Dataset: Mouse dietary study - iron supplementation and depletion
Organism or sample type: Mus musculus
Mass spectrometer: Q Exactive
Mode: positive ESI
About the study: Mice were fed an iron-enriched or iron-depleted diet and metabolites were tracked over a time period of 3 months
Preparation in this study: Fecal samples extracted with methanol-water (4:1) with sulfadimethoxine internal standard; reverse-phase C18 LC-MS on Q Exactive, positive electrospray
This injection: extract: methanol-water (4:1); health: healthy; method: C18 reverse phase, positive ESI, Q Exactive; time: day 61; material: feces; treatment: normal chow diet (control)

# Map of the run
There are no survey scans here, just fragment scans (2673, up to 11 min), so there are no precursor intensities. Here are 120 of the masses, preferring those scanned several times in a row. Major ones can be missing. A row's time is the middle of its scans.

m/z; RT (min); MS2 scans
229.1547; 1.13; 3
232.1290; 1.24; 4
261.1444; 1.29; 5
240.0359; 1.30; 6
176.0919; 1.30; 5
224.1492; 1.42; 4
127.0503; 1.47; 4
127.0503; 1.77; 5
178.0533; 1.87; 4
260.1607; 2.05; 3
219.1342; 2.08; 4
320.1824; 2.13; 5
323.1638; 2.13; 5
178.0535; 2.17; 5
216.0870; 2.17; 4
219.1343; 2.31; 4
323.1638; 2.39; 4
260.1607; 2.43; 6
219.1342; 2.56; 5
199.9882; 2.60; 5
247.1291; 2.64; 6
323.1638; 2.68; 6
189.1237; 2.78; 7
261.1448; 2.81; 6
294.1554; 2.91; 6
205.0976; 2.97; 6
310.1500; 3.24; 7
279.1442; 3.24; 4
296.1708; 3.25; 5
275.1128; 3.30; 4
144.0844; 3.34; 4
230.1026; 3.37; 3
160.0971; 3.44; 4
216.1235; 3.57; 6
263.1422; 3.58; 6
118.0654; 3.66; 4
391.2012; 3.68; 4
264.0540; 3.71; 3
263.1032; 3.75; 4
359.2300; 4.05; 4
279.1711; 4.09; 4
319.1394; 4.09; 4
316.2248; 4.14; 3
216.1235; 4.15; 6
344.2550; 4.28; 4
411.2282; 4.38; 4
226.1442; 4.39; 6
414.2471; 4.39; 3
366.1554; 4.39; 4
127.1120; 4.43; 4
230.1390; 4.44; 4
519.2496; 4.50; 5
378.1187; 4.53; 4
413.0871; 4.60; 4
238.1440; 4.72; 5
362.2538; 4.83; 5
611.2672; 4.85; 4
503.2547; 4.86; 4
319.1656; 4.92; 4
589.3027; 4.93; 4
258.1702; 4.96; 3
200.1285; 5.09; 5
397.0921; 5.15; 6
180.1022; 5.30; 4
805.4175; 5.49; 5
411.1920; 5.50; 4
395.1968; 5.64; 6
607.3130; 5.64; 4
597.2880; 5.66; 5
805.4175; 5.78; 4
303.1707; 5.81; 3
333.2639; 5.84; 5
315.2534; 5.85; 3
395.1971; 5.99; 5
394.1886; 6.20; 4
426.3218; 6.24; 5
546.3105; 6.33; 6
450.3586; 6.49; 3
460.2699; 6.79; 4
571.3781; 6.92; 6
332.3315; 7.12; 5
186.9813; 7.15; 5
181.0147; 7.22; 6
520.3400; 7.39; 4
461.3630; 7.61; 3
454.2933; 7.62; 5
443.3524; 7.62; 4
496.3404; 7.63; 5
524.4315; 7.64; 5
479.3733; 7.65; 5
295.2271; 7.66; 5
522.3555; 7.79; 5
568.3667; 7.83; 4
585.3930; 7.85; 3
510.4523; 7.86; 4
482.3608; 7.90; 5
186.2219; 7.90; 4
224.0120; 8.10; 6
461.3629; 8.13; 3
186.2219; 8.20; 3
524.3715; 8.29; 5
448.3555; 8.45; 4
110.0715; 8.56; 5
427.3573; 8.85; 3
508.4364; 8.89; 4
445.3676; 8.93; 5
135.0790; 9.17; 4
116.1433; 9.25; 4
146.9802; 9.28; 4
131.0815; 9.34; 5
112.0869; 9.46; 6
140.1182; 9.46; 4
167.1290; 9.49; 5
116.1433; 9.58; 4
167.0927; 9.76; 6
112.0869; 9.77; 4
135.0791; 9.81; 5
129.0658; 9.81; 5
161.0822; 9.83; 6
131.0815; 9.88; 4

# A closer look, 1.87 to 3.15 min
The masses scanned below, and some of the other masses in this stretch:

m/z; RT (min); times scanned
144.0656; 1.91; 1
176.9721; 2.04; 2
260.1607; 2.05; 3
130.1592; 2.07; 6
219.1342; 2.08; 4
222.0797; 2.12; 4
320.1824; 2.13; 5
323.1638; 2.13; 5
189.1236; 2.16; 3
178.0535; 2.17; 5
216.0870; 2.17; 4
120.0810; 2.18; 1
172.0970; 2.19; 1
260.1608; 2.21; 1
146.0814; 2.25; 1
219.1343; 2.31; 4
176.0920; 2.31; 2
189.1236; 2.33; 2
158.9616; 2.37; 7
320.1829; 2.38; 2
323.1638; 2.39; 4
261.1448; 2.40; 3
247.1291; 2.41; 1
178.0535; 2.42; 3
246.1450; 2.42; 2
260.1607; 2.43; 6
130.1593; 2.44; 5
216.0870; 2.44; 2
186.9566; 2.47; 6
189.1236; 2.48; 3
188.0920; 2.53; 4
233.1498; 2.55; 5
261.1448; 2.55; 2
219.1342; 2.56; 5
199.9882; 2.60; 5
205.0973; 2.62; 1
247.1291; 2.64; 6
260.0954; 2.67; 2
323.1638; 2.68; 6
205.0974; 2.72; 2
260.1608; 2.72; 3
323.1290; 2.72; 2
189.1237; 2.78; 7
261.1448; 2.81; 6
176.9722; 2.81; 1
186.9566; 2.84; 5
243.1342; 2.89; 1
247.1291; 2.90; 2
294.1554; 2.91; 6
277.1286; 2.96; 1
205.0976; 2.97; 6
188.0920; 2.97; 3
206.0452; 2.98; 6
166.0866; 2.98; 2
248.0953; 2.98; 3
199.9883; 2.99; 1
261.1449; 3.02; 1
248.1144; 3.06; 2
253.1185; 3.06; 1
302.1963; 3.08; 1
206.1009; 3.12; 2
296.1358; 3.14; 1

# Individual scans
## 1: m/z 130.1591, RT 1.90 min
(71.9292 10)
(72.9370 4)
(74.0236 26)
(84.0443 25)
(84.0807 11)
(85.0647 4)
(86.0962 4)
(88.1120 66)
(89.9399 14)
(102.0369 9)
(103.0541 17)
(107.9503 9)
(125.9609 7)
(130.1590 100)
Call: Best ion formula, uncertain: C8H20N+.

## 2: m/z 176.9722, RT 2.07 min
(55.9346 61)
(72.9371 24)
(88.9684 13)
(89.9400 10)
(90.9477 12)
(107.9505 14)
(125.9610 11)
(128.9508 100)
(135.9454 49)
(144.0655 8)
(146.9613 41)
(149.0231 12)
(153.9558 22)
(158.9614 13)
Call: Reads as inorganic or metal-containing ion. Estimated probability 0.80.

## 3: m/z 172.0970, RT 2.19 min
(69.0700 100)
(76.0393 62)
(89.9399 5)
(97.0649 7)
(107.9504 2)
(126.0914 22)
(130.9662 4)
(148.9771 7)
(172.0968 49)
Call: Composition C8H14NO3+; not identified further. Estimated probability 1.00. Likely class: Carboxylic acids and derivatives.
Peak formulas, by exact mass:
  172.0968: precursor
  126.0914: C7H12NO+ (loss of CH2O2)
  97.0649: C6H9O+ (loss of C2H5NO2)
  76.0393: C2H6NO2+ (loss of C6H8O)
  69.0700: C5H9+ (loss of C3H5NO3)

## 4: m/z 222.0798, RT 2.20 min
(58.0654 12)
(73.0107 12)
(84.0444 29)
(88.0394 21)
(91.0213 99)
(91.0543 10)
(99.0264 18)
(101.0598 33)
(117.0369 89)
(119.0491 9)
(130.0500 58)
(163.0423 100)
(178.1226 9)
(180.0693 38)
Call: Likely N-Acetyl-S- (3-hydroxypropyl)-cysteine, CC(=O)NC(CSCCCO)C(=O)O (C8H15NO4S, [M+H]+). Estimated probability 0.74. Likely class: Carboxylic acids and derivatives.
Structure candidates for C8H15NO4S [M+H]+, most likely first:
  N-Acetyl-S- (3-hydroxypropyl)-cysteine, CC(=O)NC(CSCCCO)C(=O)O 74%
  N-Acetyl-S-(2-hydroxypropyl)-cysteine, CC(=O)NC(CSCC(C)O)C(=O)O 4%
  none of these 22%
Peak formulas, by exact mass:
  180.0693: C6H14NO3S+ (loss of C2H2O)
  163.0423: C6H11O3S+ (loss of C2H5NO)
  130.0500: C5H8NO3+ (loss of C3H8OS)
  119.0491: C8H7O+
  117.0369: C5H9OS+ (loss of C3H7NO3)
  101.0598: C5H9O2+ (loss of C3H7NO2S)
  99.0264: C5H7S+ (loss of C3H9NO4)
  91.0543: C7H7+
  91.0213: C3H7OS+ (loss of C5H9NO3)
  88.0394: C3H6NO2+ (loss of C5H10O2S)
  84.0444: C4H6NO+ (loss of C4H10O3S)
  73.0107: C3H5S+ (loss of C5H11NO4)
  58.0654: C3H8N+ (loss of C5H8O4S)

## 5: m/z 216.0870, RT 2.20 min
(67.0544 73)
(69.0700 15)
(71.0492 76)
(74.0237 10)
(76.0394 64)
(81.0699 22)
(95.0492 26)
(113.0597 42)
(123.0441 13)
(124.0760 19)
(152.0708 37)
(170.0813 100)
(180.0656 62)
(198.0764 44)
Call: C9H14NO5+; most likely C9H13NO5 as [M+H]+. No structure assigned. Estimated probability 0.96. Likely class: Carboxylic acids and derivatives.
Peak formulas, by exact mass:
  198.0764: C9H12NO4+ (loss of H2O)
  180.0656: C9H10NO3+ (loss of 2 H2O)
  170.0813: C8H12NO3+ (loss of CH2O2)
  152.0708: C8H10NO2+ (loss of CH2O2 + H2O)
  124.0760: C7H10NO+ (loss of C2H4O4)
  123.0441: C7H7O2+ (loss of C2H7NO3)
  113.0597: C6H9O2+ (loss of C3H5NO3)
  95.0492: C6H7O+ (loss of C3H7NO4)
  81.0699: C6H9+ (loss of C3H5NO5)
  76.0394: C2H6NO2+ (loss of C7H8O3)
  74.0237: C2H4NO2+ (loss of C7H10O3)
  71.0492: C4H7O+ (loss of C5H7NO4)
  69.0700: C5H9+ (loss of C4H5NO5)
  67.0544: C5H7+ (loss of C4H7NO5)

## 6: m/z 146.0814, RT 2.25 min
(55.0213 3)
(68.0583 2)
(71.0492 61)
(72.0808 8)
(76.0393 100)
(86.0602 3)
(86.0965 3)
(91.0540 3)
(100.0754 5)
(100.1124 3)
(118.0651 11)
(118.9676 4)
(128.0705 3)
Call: C6H12NO3+; most likely C6H11NO3 as [M+H]+. No structure assigned. Estimated probability 1.00. Likely class: Carboxylic acids and derivatives.
Structure candidates for C6H11NO3 [M+H]+, most likely first:
  N-Isobutyrylglycine, CC(C)C(=O)NCC(=O)O 33%
  N-butyrylglycine, CCCC(=O)NCC(=O)O 11%
  none of these 56%
Peak formulas, by exact mass:
  100.0754: C5H10NO+ (loss of CH2O2)
  76.0393: C2H6NO2+ (loss of C4H6O)
  72.0808: C4H10N+ (loss of C2H2O3)
  71.0492: C4H7O+ (loss of C2H5NO2)

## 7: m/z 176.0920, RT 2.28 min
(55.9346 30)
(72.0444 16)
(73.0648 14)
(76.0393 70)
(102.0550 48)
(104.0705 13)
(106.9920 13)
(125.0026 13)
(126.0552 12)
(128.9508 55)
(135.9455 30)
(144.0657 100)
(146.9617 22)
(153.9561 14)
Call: C7H14NO4+; most likely C7H13NO4 as [M+H]+. No structure assigned. Estimated probability 0.97. Likely class: Carboxylic acids and derivatives.
Peak formulas, by exact mass:
  144.0657: C6H10NO3+ (loss of CH4O)
  126.0552: C6H8NO2+
  104.0705: C4H10NO2+ (loss of C3H4O2)
  102.0550: C4H8NO2+ (loss of C3H6O2)
  76.0393: C2H6NO2+ (loss of C5H8O2)
  73.0648: C4H9O+ (loss of C3H5NO3)
  72.0444: C3H6NO+ (loss of C4H8O3)

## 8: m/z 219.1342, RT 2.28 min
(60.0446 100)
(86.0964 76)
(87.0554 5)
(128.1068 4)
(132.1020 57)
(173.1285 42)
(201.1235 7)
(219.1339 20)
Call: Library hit: Serylleucine; C9H18N2O4; [M+H]+; CC(C)CC(NC(=O)C(N)CO)C(=O)O. No standard was run, so an isomer is possible. Belongs to Carboxylic acids and derivatives.
Peak formulas, by exact mass:
  219.1339: precursor
  201.1235: C9H17N2O3+ (loss of H2O)
  173.1285: C8H17N2O2+ (loss of CH2O2)
  132.1020: C6H14NO2+ (loss of C3H5NO2)
  128.1068: C7H14NO+ (loss of C2H5NO3)
  87.0554: C3H7N2O+ (loss of C6H12O3)
  86.0964: C5H12N+ (loss of C4H7NO4)
  60.0446: C2H6NO+ (loss of C7H13NO3)

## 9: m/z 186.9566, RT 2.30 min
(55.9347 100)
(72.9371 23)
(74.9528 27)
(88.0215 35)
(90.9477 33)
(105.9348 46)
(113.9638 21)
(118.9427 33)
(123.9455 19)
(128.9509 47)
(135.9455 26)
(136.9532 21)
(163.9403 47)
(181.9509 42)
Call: Reads as inorganic or metal-containing ion. Estimated probability 0.80.

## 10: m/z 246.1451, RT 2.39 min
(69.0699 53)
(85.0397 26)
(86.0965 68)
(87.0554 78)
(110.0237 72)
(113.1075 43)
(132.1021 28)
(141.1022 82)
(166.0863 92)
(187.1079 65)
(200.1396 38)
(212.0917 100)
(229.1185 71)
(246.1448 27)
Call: C10H20N3O4+; most likely C10H19N3O4 as [M+H]+. No structure assigned. Estimated probability 1.00. Likely class: Carboxylic acids and derivatives.
Structure candidates for C10H19N3O4 [M+H]+, most likely first:
  Asparaginyl-Isoleucine, CCC(C)C(NC(=O)C(N)CC(N)=O)C(=O)O 18%
  Asn-Leu, CC(C)CC(NC(=O)C(N)CC(N)=O)C(=O)O 4%
  none of these 78%
Peak formulas, by exact mass:
  246.1448: precursor
  229.1185: C10H17N2O4+ (loss of NH3)
  200.1396: C9H18N3O2+ (loss of CH2O2)
  187.1079: C8H15N2O3+ (loss of C2H5NO)
  166.0863: C9H12NO2+
  141.1022: C7H13N2O+ (loss of C3H7NO3)
  132.1021: C6H14NO2+ (loss of C4H6N2O2)
  113.1075: C6H13N2+ (loss of C4H7NO4)
  110.0237: C5H4NO2+
  87.0554: C3H7N2O+ (loss of C7H13NO3)
  86.0965: C5H12N+ (loss of C5H8N2O4)
  85.0397: C3H5N2O+ (loss of C7H15NO3)
  69.0699: C5H9+ (loss of C5H11N3O4)

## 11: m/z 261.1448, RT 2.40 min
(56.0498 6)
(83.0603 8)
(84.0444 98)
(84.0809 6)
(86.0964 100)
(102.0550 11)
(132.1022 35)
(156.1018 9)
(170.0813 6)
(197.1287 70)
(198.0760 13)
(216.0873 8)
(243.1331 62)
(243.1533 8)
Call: C11H21N2O5+; most likely C11H20N2O5 as [M+H]+. No structure assigned. Estimated probability 0.98. Likely class: Carboxylic acids and derivatives.
Structure candidates for C11H20N2O5 [M+H]+, most likely first:
  glutamylisoleucine, CCC(C)C(NC(=O)C(N)CCC(=O)O)C(=O)O 43%
  Glu-Leu, CC(C)CC(NC(=O)C(N)CCC(=O)O)C(=O)O 3%
  gamma-Glu-Ile, CCC(C)C(NC(=O)CCC(N)C(=O)O)C(=O)O 3%
  none of these 51%
Peak formulas, by exact mass:
  243.1331: C11H19N2O4+ (loss of H2O)
  216.0873: C9H14NO5+ (loss of C2H7N)
  198.0760: C9H12NO4+
  197.1287: C10H17N2O2+ (loss of CH2O2 + H2O)
  170.0813: C8H12NO3+ (loss of C3H9NO2)
  156.1018: C8H14NO2+ (loss of C3H7NO3)
  132.1022: C6H14NO2+ (loss of C5H7NO3)
  102.0550: C4H8NO2+ (loss of C7H13NO3)
  86.0964: C5H12N+ (loss of C6H9NO5)
  84.0809: C5H10N+ (loss of C6H11NO5)
  84.0444: C4H6NO+ (loss of C7H15NO4)
  83.0603: C4H7N2+ (loss of C7H14O5)
  56.0498: C3H6N+

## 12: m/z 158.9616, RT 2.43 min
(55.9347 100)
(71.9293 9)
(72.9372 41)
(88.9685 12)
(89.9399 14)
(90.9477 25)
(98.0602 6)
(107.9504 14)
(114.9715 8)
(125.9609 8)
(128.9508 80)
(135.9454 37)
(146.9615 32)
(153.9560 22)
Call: Reads as salt cluster ion. Estimated probability 0.80.

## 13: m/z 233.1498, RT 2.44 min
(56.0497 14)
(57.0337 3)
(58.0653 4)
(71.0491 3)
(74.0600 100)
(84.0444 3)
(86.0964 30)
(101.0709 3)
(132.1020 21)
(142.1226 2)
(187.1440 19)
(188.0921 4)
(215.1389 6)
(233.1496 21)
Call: C10H21N2O4+; most likely C10H20N2O4 as [M+H]+. No structure assigned. Estimated probability 0.99. Likely class: Carboxylic acids and derivatives.
Peak formulas, by exact mass:
  233.1496: precursor
  215.1389: C10H19N2O3+ (loss of H2O)
  187.1440: C9H19N2O2+ (loss of CH2O2)
  132.1020: C6H14NO2+ (loss of C4H7NO2)
  86.0964: C5H12N+ (loss of C5H9NO4)
  74.0600: C3H8NO+ (loss of C7H13NO3)
  58.0653: C3H8N+ (loss of C7H13NO4)
  56.0497: C3H6N+ (loss of C7H15NO4)

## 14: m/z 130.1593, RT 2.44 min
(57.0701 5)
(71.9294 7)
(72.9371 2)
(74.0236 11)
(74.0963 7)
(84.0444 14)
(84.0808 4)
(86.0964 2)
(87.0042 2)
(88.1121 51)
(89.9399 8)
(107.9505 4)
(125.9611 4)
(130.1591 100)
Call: Best ion formula, uncertain: C8H20N+. Estimated probability 0.86. Likely class: Organonitrogen compounds.
Peak formulas, by exact mass:
  130.1591: precursor
  88.1121: C5H14N+ (loss of C3H6)
  86.0964: C5H12N+ (loss of C3H8)
  74.0963: C4H12N+ (loss of C4H8)
  57.0701: C4H9+ (loss of C4H11N)

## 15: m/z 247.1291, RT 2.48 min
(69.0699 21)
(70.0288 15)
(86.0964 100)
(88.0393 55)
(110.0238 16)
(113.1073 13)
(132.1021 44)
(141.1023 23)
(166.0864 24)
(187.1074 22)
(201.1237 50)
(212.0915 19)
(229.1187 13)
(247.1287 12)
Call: C10H19N2O5+; most likely C10H18N2O5 as [M+H]+. No structure assigned. Estimated probability 0.99. Likely class: Carboxylic acids and derivatives.
Structure candidates for C10H18N2O5 [M+H]+, most likely first:
  Asp-Ile, CCC(C)C(NC(=O)C(N)CC(=O)O)C(=O)O 23%
  aspartylleucine, CC(C)CC(NC(=O)C(N)CC(=O)O)C(=O)O 15%
  none of these 62%
Peak formulas, by exact mass:
  247.1287: precursor
  229.1187: C10H17N2O4+ (loss of H2O)
  212.0915: C10H14NO4+ (loss of H2O + NH3)
  201.1237: C9H17N2O3+ (loss of CH2O2)
  187.1074: C8H15N2O3+ (loss of C2H4O2)
  166.0864: C9H12NO2+
  141.1023: C7H13N2O+ (loss of C3H6O4)
  132.1021: C6H14NO2+ (loss of C4H5NO3)
  113.1073: C6H13N2+ (loss of C4H6O5)
  110.0238: C5H4NO2+
  88.0393: C3H6NO2+ (loss of C7H13NO3)
  86.0964: C5H12N+ (loss of C5H7NO5)
  70.0288: C3H4NO+ (loss of C7H15NO4)
  69.0699: C5H9+ (loss of C5H10N2O5)

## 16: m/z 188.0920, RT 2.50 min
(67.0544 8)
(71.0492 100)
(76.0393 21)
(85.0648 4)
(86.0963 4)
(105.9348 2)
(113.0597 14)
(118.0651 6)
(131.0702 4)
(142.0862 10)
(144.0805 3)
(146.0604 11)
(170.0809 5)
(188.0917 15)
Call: Composition C8H14NO4+; not identified further. Estimated probability 1.00. Likely class: Carboxylic acids and derivatives.
Structure candidates for C8H13NO4 [M+H]+, most likely first:
  CCCC(=O)CC(=O)NCC(=O)O (in silico) 8%
  2-[[2-(oxolan-2-yl)acetyl]amino]acetic acid, O=C(O)CNC(=O)CC1CCCO1 7%
  none of these 85%
Peak formulas, by exact mass:
  188.0917: precursor
  170.0809: C8H12NO3+ (loss of H2O)
  142.0862: C7H12NO2+ (loss of CH2O2)
  113.0597: C6H9O2+ (loss of C2H5NO2)
  86.0963: C5H12N+ (loss of C3H2O4)
  76.0393: C2H6NO2+ (loss of C6H8O2)
  71.0492: C4H7O+ (loss of C4H7NO3)
  67.0544: C5H7+ (loss of C3H7NO4)

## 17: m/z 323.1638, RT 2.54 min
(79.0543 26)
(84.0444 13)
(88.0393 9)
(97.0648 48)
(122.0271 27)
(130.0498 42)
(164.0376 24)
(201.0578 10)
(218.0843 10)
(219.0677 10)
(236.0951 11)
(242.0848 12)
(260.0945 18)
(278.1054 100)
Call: Mass differences fit C2H7N to 278.1054. Small ions: 130.0498 C5H8NO3+, 97.0648 C6H9O+, 88.0393 C3H6NO2+, 84.0444 C4H6NO+, 79.0543 C6H7+. Ranked ion formulas (unconfirmed): C13H27N2O5S+, score 0.48.

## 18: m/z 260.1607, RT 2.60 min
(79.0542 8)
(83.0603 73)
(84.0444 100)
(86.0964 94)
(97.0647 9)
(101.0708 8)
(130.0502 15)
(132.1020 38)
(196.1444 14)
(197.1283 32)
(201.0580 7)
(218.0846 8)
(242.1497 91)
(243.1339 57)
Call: C11H22N3O4+; most likely C11H21N3O4 as [M+H]+. No structure assigned. Estimated probability 0.97. Likely class: Carboxylic acids and derivatives.
Structure candidates for C11H21N3O4 [M+H]+, most likely first:
  Gln-Ile, CCC(C)C(NC(=O)C(N)CCC(N)=O)C(=O)O 10%
  Gln-Leu, CC(C)CC(NC(=O)C(N)CCC(N)=O)C(=O)O 6%
  none of these 84%
Peak formulas, by exact mass:
  243.1339: C11H19N2O4+ (loss of NH3)
  242.1497: C11H20N3O3+ (loss of H2O)
  197.1283: C10H17N2O2+ (loss of CH5NO2)
  196.1444: C10H18N3O+ (loss of CH2O2 + H2O)
  132.1020: C6H14NO2+ (loss of C5H8N2O2)
  130.0502: C5H8NO3+ (loss of C6H14N2O)
  101.0708: C4H9N2O+ (loss of C7H13NO3)
  97.0647: C6H9O+ (loss of C5H13N3O3)
  86.0964: C5H12N+ (loss of C6H10N2O4)
  84.0444: C4H6NO+ (loss of C7H16N2O3)
  83.0603: C4H7N2+ (loss of C7H15NO4)
  79.0542: C6H7+ (loss of C5H15N3O4)

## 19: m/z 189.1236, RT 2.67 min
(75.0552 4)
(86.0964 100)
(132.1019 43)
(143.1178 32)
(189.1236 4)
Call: C8H17N2O3+; most likely C8H16N2O3 as [M+H]+. No structure assigned. Estimated probability 0.98. Likely class: Carboxylic acids and derivatives.
Structure candidates for C8H16N2O3 [M+H]+, most likely first:
  Gly-Ile, CCC(C)C(NC(=O)CN)C(=O)O 16%
  Gly-Leu, CC(C)CC(NC(=O)CN)C(=O)O 12%
  none of these 72%
Peak formulas, by exact mass:
  189.1236: precursor
  143.1178: C7H15N2O+ (loss of CH2O2)
  132.1019: C6H14NO2+ (loss of C2H3NO)
  86.0964: C5H12N+ (loss of C3H5NO3)

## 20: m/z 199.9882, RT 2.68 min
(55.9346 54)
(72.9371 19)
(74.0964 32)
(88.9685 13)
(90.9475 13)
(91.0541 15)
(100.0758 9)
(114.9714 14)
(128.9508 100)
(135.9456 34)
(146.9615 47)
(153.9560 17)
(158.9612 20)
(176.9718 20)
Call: Reads as inorganic or metal-containing ion. Estimated probability 0.80.

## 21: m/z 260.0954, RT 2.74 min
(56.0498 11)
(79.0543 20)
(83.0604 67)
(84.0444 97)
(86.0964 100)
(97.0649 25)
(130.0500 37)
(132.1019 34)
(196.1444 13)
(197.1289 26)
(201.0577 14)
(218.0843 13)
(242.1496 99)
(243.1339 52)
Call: Composition C11H18NO4S+; not identified further. Another ion of the same compound would help confirm this. Estimated probability 0.98.
Peak formulas, by exact mass:
  218.0843: C9H16NO3S+ (loss of C2H2O)
  201.0577: C9H13O3S+ (loss of C2H5NO)
  132.1019: C6H14NO2+ (loss of C5H4O2S)
  130.0500: C5H8NO3+ (loss of C6H10OS)
  97.0649: C6H9O+ (loss of C5H9NO3S)
  86.0964: C5H12N+ (loss of C6H6O4S)
  84.0444: C4H6NO+ (loss of C7H12O3S)
  79.0543: C6H7+ (loss of C5H11NO4S)
  56.0498: C3H6N+

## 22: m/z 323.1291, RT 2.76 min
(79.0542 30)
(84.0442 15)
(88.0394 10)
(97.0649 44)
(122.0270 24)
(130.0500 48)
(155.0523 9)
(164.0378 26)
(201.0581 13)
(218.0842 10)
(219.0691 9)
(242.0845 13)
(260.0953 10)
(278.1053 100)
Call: Small ions: 130.0500 C5H8NO3+, 97.0649 C6H9O+, 88.0394 C3H6NO2+, 84.0442 C4H6NO+, 79.0542 C6H7+.

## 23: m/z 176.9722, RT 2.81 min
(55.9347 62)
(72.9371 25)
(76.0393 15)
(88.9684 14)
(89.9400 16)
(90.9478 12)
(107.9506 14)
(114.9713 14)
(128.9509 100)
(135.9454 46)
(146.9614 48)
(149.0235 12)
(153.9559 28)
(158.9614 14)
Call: Reads as inorganic or metal-containing ion. Estimated probability 0.80.

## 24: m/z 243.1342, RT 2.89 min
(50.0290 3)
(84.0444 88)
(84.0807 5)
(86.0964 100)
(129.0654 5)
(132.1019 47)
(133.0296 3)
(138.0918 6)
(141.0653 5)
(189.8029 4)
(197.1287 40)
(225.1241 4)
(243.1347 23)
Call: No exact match. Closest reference: Pyroglutamylvaline, CC(C)C(NC(=O)C1CCC(=O)N1)C(=O)O ([M+H]+ 229.1183), shifted by +14.0157 (+CH2). (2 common, 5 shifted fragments) Ion C11H19N2O4+, neutral C11H18N2O4. Reads as one more CH2 (methylated form or homolog). The formula is firmer than the structure.
Peak formulas, by exact mass:
  243.1347: precursor
  225.1241: C11H17N2O3+ (loss of H2O)
  197.1287: C10H17N2O2+ (loss of CH2O2)
  138.0918: C8H12NO+ (loss of C3H7NO3)
  132.1019: C6H14NO2+ (loss of C5H5NO2)
  129.0654: C5H9N2O2+ (loss of C6H10O2)
  86.0964: C5H12N+ (loss of C6H7NO4)
  84.0807: C5H10N+ (loss of C6H9NO4)
  84.0444: C4H6NO+ (loss of C7H13NO3)

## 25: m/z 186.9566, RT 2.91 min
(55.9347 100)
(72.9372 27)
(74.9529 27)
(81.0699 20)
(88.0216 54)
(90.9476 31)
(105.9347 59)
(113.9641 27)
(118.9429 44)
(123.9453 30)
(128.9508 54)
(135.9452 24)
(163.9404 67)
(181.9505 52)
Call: Reads as inorganic or metal-containing ion. Estimated probability 0.80.

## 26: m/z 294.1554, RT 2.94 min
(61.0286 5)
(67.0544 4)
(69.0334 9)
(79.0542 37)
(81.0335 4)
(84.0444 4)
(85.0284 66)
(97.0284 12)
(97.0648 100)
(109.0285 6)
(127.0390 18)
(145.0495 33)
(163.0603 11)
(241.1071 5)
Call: C12H24NO7+; most likely C12H20O7 as [M+NH4]+. No structure assigned. Estimated probability 0.99. Likely class: Organooxygen compounds.
Structure candidates for C12H20O7 [M+NH4]+, most likely first:
  O=C1CCC(OC2OC(CO)C(O)C(O)C2O)CC1 7%
  OCC1OC(OC2CC=CCC2O)C(O)C(O)C1O (in silico) 6%
  none of these 87%
Peak formulas, by exact mass:
  241.1071: C12H17O5+ (loss of 2 H2O + NH3)
  163.0603: C6H11O5+ (loss of C6H13NO2)
  145.0495: C6H9O4+ (loss of C6H15NO3)
  127.0390: C6H7O3+
  109.0285: C6H5O2+
  97.0648: C6H9O+ (loss of C6H15NO6)
  97.0284: C5H5O2+
  85.0284: C4H5O2+
  79.0542: C6H7+
  69.0334: C4H5O+
  67.0544: C5H7+
  61.0286: C2H5O2+

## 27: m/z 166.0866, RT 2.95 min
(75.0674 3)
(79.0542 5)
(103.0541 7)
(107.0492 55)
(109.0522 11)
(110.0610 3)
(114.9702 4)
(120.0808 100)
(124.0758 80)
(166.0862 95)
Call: Composition C9H12NO2+; not identified further. Estimated probability 1.00. Likely class: Carboxylic acids and derivatives.
Peak formulas, by exact mass:
  166.0862: precursor
  124.0758: C7H10NO+ (loss of C2H2O)
  120.0808: C8H10N+ (loss of CH2O2)
  107.0492: C7H7O+ (loss of C2H5NO)
  103.0541: C8H7+ (loss of CH5NO2)
  79.0542: C6H7+ (loss of C3H5NO2)

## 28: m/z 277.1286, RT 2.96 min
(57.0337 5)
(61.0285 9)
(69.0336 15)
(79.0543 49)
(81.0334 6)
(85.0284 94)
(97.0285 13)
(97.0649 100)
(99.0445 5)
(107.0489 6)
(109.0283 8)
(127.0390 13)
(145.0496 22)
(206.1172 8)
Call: Elutes with scan 26, and the two masses fit one molecule, C12H20O7, as [M+NH4]+ there and [M+H]+ here. That would make the ion C12H21O7+.
Peak formulas, by exact mass:
  145.0496: C6H9O4+ (loss of C6H12O3)
  127.0390: C6H7O3+ (loss of C6H14O4)
  109.0283: C6H5O2+
  107.0489: C7H7O+
  99.0445: C5H7O2+ (loss of C7H14O5)
  97.0649: C6H9O+ (loss of C6H12O6)
  97.0285: C5H5O2+ (loss of C7H16O5)
  85.0284: C4H5O2+ (loss of C8H16O5)
  81.0334: C5H5O+ (loss of C7H16O6)
  79.0543: C6H7+ (loss of C6H14O7)
  69.0336: C4H5O+
  61.0285: C2H5O2+
  57.0337: C3H5O+

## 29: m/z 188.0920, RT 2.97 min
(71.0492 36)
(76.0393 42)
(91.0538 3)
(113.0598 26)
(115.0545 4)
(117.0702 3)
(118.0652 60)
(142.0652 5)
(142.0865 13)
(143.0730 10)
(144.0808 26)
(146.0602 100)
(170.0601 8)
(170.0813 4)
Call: C8H14NO4+; most likely C8H13NO4 as [M+H]+. No structure assigned.

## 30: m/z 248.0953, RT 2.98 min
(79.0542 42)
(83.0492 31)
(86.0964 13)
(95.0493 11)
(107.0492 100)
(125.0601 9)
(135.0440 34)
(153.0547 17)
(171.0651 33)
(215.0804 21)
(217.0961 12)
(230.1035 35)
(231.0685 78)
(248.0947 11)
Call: Composition C10H18NO4S+; not identified further. Estimated probability 0.99.
Peak formulas, by exact mass:
  248.0947: precursor
  231.0685: C10H15O4S+ (loss of NH3)
  171.0651: C8H11O4+ (loss of C2H7NS)
  153.0547: C8H9O3+
  135.0440: C8H7O2+
  125.0601: C7H9O2+ (loss of C3H9NO2S)
  107.0492: C7H7O+
  95.0493: C6H7O+ (loss of C4H11NO3S)
  83.0492: C5H7O+ (loss of C5H11NO3S)
  79.0542: C6H7+ (loss of C4H11NO4S)

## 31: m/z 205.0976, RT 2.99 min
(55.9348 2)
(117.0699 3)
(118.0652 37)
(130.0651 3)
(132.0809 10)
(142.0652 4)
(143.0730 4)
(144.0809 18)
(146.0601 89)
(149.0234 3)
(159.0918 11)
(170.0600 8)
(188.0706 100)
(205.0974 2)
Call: [M+H]+, C11H12N2O2, c1ccc2[nH]cc(CC(N)C(=O)O)c2c1, Tryptophan [level 2]. Class: Organoheterocyclic compounds > Indoles and derivatives.
Peak formulas, by exact mass:
  205.0974: precursor
  188.0706: C11H10NO2+ (loss of NH3)
  170.0600: C11H8NO+ (loss of H2O + NH3)
  159.0918: C10H11N2+ tryptophan immonium
  146.0601: C9H8NO+ (loss of C2H5NO)
  144.0809: C10H10N+ (loss of CH3NO2)
  142.0652: C10H8N+ (loss of CH5NO2)
  132.0809: C9H10N+ (loss of C2H3NO2)
  130.0651: C9H8N+ indolylmethyl (quinolinium)
  118.0652: C8H8N+ (loss of C3H5NO2)
  117.0699: C9H9+ (loss of C2H4N2O2)

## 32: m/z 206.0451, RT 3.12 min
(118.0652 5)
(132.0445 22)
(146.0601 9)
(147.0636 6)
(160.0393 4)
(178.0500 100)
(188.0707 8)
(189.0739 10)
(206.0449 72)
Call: Likely xanthurenic acid, O=C(O)c1cc(O)c2cccc(O)c2n1 (C10H7NO4, [M+H]+). Estimated probability 0.74. Likely class: Quinolines and derivatives.
Structure candidates for C10H7NO4 [M+H]+, most likely first:
  xanthurenic acid, O=C(O)c1cc(O)c2cccc(O)c2n1 74%
  none of these 26%
Peak formulas, by exact mass:
  206.0449: precursor
  178.0500: C9H8NO3+ (loss of CO)
  132.0445: C8H6NO+ (loss of C2H2O3)
  118.0652: C8H8N+ (loss of C2O4)

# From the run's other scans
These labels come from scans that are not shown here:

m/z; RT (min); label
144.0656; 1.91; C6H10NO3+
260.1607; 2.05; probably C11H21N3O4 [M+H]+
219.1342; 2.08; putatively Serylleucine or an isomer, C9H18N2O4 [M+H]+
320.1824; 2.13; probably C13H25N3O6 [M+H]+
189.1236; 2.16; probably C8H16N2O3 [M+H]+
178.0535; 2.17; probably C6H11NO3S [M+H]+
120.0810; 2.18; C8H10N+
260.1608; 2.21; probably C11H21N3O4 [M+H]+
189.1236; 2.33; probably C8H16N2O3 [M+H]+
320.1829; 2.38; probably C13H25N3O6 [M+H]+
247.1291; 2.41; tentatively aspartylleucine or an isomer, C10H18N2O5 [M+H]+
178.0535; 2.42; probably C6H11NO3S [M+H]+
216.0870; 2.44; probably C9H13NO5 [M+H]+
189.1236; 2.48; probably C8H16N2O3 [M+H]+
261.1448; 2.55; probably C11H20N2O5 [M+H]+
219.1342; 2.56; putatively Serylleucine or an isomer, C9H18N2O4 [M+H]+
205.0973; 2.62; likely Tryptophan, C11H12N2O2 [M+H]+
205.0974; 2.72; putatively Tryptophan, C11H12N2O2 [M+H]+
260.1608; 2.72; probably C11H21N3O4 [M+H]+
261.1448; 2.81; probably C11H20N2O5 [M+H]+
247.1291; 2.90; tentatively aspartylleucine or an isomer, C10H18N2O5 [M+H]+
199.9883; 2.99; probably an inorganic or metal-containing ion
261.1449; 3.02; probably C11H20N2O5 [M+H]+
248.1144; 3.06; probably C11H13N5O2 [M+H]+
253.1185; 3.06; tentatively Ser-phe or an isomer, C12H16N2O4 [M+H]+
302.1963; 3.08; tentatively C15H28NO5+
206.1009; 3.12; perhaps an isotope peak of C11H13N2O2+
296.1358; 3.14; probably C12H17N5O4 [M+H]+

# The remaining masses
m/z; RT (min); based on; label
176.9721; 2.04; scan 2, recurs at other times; probably an inorganic or metal-containing ion (perhaps background, or a peak's tail)
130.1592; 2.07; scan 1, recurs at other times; tentatively C8H20N+ (perhaps background, or a peak's tail)
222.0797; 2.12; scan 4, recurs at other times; likely N-Acetyl-S- (3-hydroxypropyl)-cysteine, C8H15NO4S [M+H]+ (perhaps background, or a peak's tail)
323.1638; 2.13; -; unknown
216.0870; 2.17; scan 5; probably C9H13NO5 [M+H]+
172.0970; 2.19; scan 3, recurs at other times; C8H14NO3+ (perhaps background, or a peak's tail)
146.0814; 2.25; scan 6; probably C6H11NO3 [M+H]+
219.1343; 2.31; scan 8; putatively Serylleucine or an isomer, C9H18N2O4 [M+H]+
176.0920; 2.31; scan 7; probably C7H13NO4 [M+H]+
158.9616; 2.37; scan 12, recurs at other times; probably a salt cluster ion (perhaps background, or a peak's tail)
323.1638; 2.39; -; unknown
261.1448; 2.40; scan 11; probably C11H20N2O5 [M+H]+
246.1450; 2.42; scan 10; probably C10H19N3O4 [M+H]+
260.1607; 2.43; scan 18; probably C11H21N3O4 [M+H]+
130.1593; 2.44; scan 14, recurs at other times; tentatively C8H20N+ (perhaps background, or a peak's tail)
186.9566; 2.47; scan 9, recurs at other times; probably an inorganic or metal-containing ion (perhaps background, or a peak's tail)
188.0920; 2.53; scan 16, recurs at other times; C8H14NO4+ (perhaps background, or a peak's tail)
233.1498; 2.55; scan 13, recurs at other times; probably C10H20N2O4 [M+H]+ (perhaps background, or a peak's tail)
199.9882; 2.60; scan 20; probably an inorganic or metal-containing ion
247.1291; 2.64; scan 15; probably C10H18N2O5 [M+H]+
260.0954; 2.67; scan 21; probably C11H18NO4S+
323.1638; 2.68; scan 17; unknown
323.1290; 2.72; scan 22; unknown
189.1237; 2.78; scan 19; probably C8H16N2O3 [M+H]+
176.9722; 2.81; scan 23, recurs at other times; probably an inorganic or metal-containing ion (perhaps background, or a peak's tail)
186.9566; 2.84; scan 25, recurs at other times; probably an inorganic or metal-containing ion (perhaps background, or a peak's tail)
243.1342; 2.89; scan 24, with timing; probably [M+H-H2O]+ of the molecule that gives 261.1448 (C11H20N2O5)
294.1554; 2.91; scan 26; probably C12H20O7 [M+NH4]+
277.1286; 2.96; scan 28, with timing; probably [M+H]+ of the molecule that gives 294.1554 (C12H20O7)
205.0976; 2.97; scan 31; putatively Tryptophan, C11H12N2O2 [M+H]+
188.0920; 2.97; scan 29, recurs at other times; probably C8H13NO4 [M+H]+ (perhaps background, or a peak's tail)
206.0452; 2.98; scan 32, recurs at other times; likely xanthurenic acid, C10H7NO4 [M+H]+ (perhaps background, or a peak's tail)
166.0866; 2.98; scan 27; C9H12NO2+
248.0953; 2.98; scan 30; C10H18NO4S+

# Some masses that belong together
- At 2.81 min, 2 masses probably come from one molecule, C11H20N2O5: 261.1448 [M+H]+ and 243.1342 [M+H-H2O]+.
- At 2.91 min, 2 masses probably come from one molecule, C12H20O7: 294.1554 [M+NH4]+ and 277.1286 [M+H]+.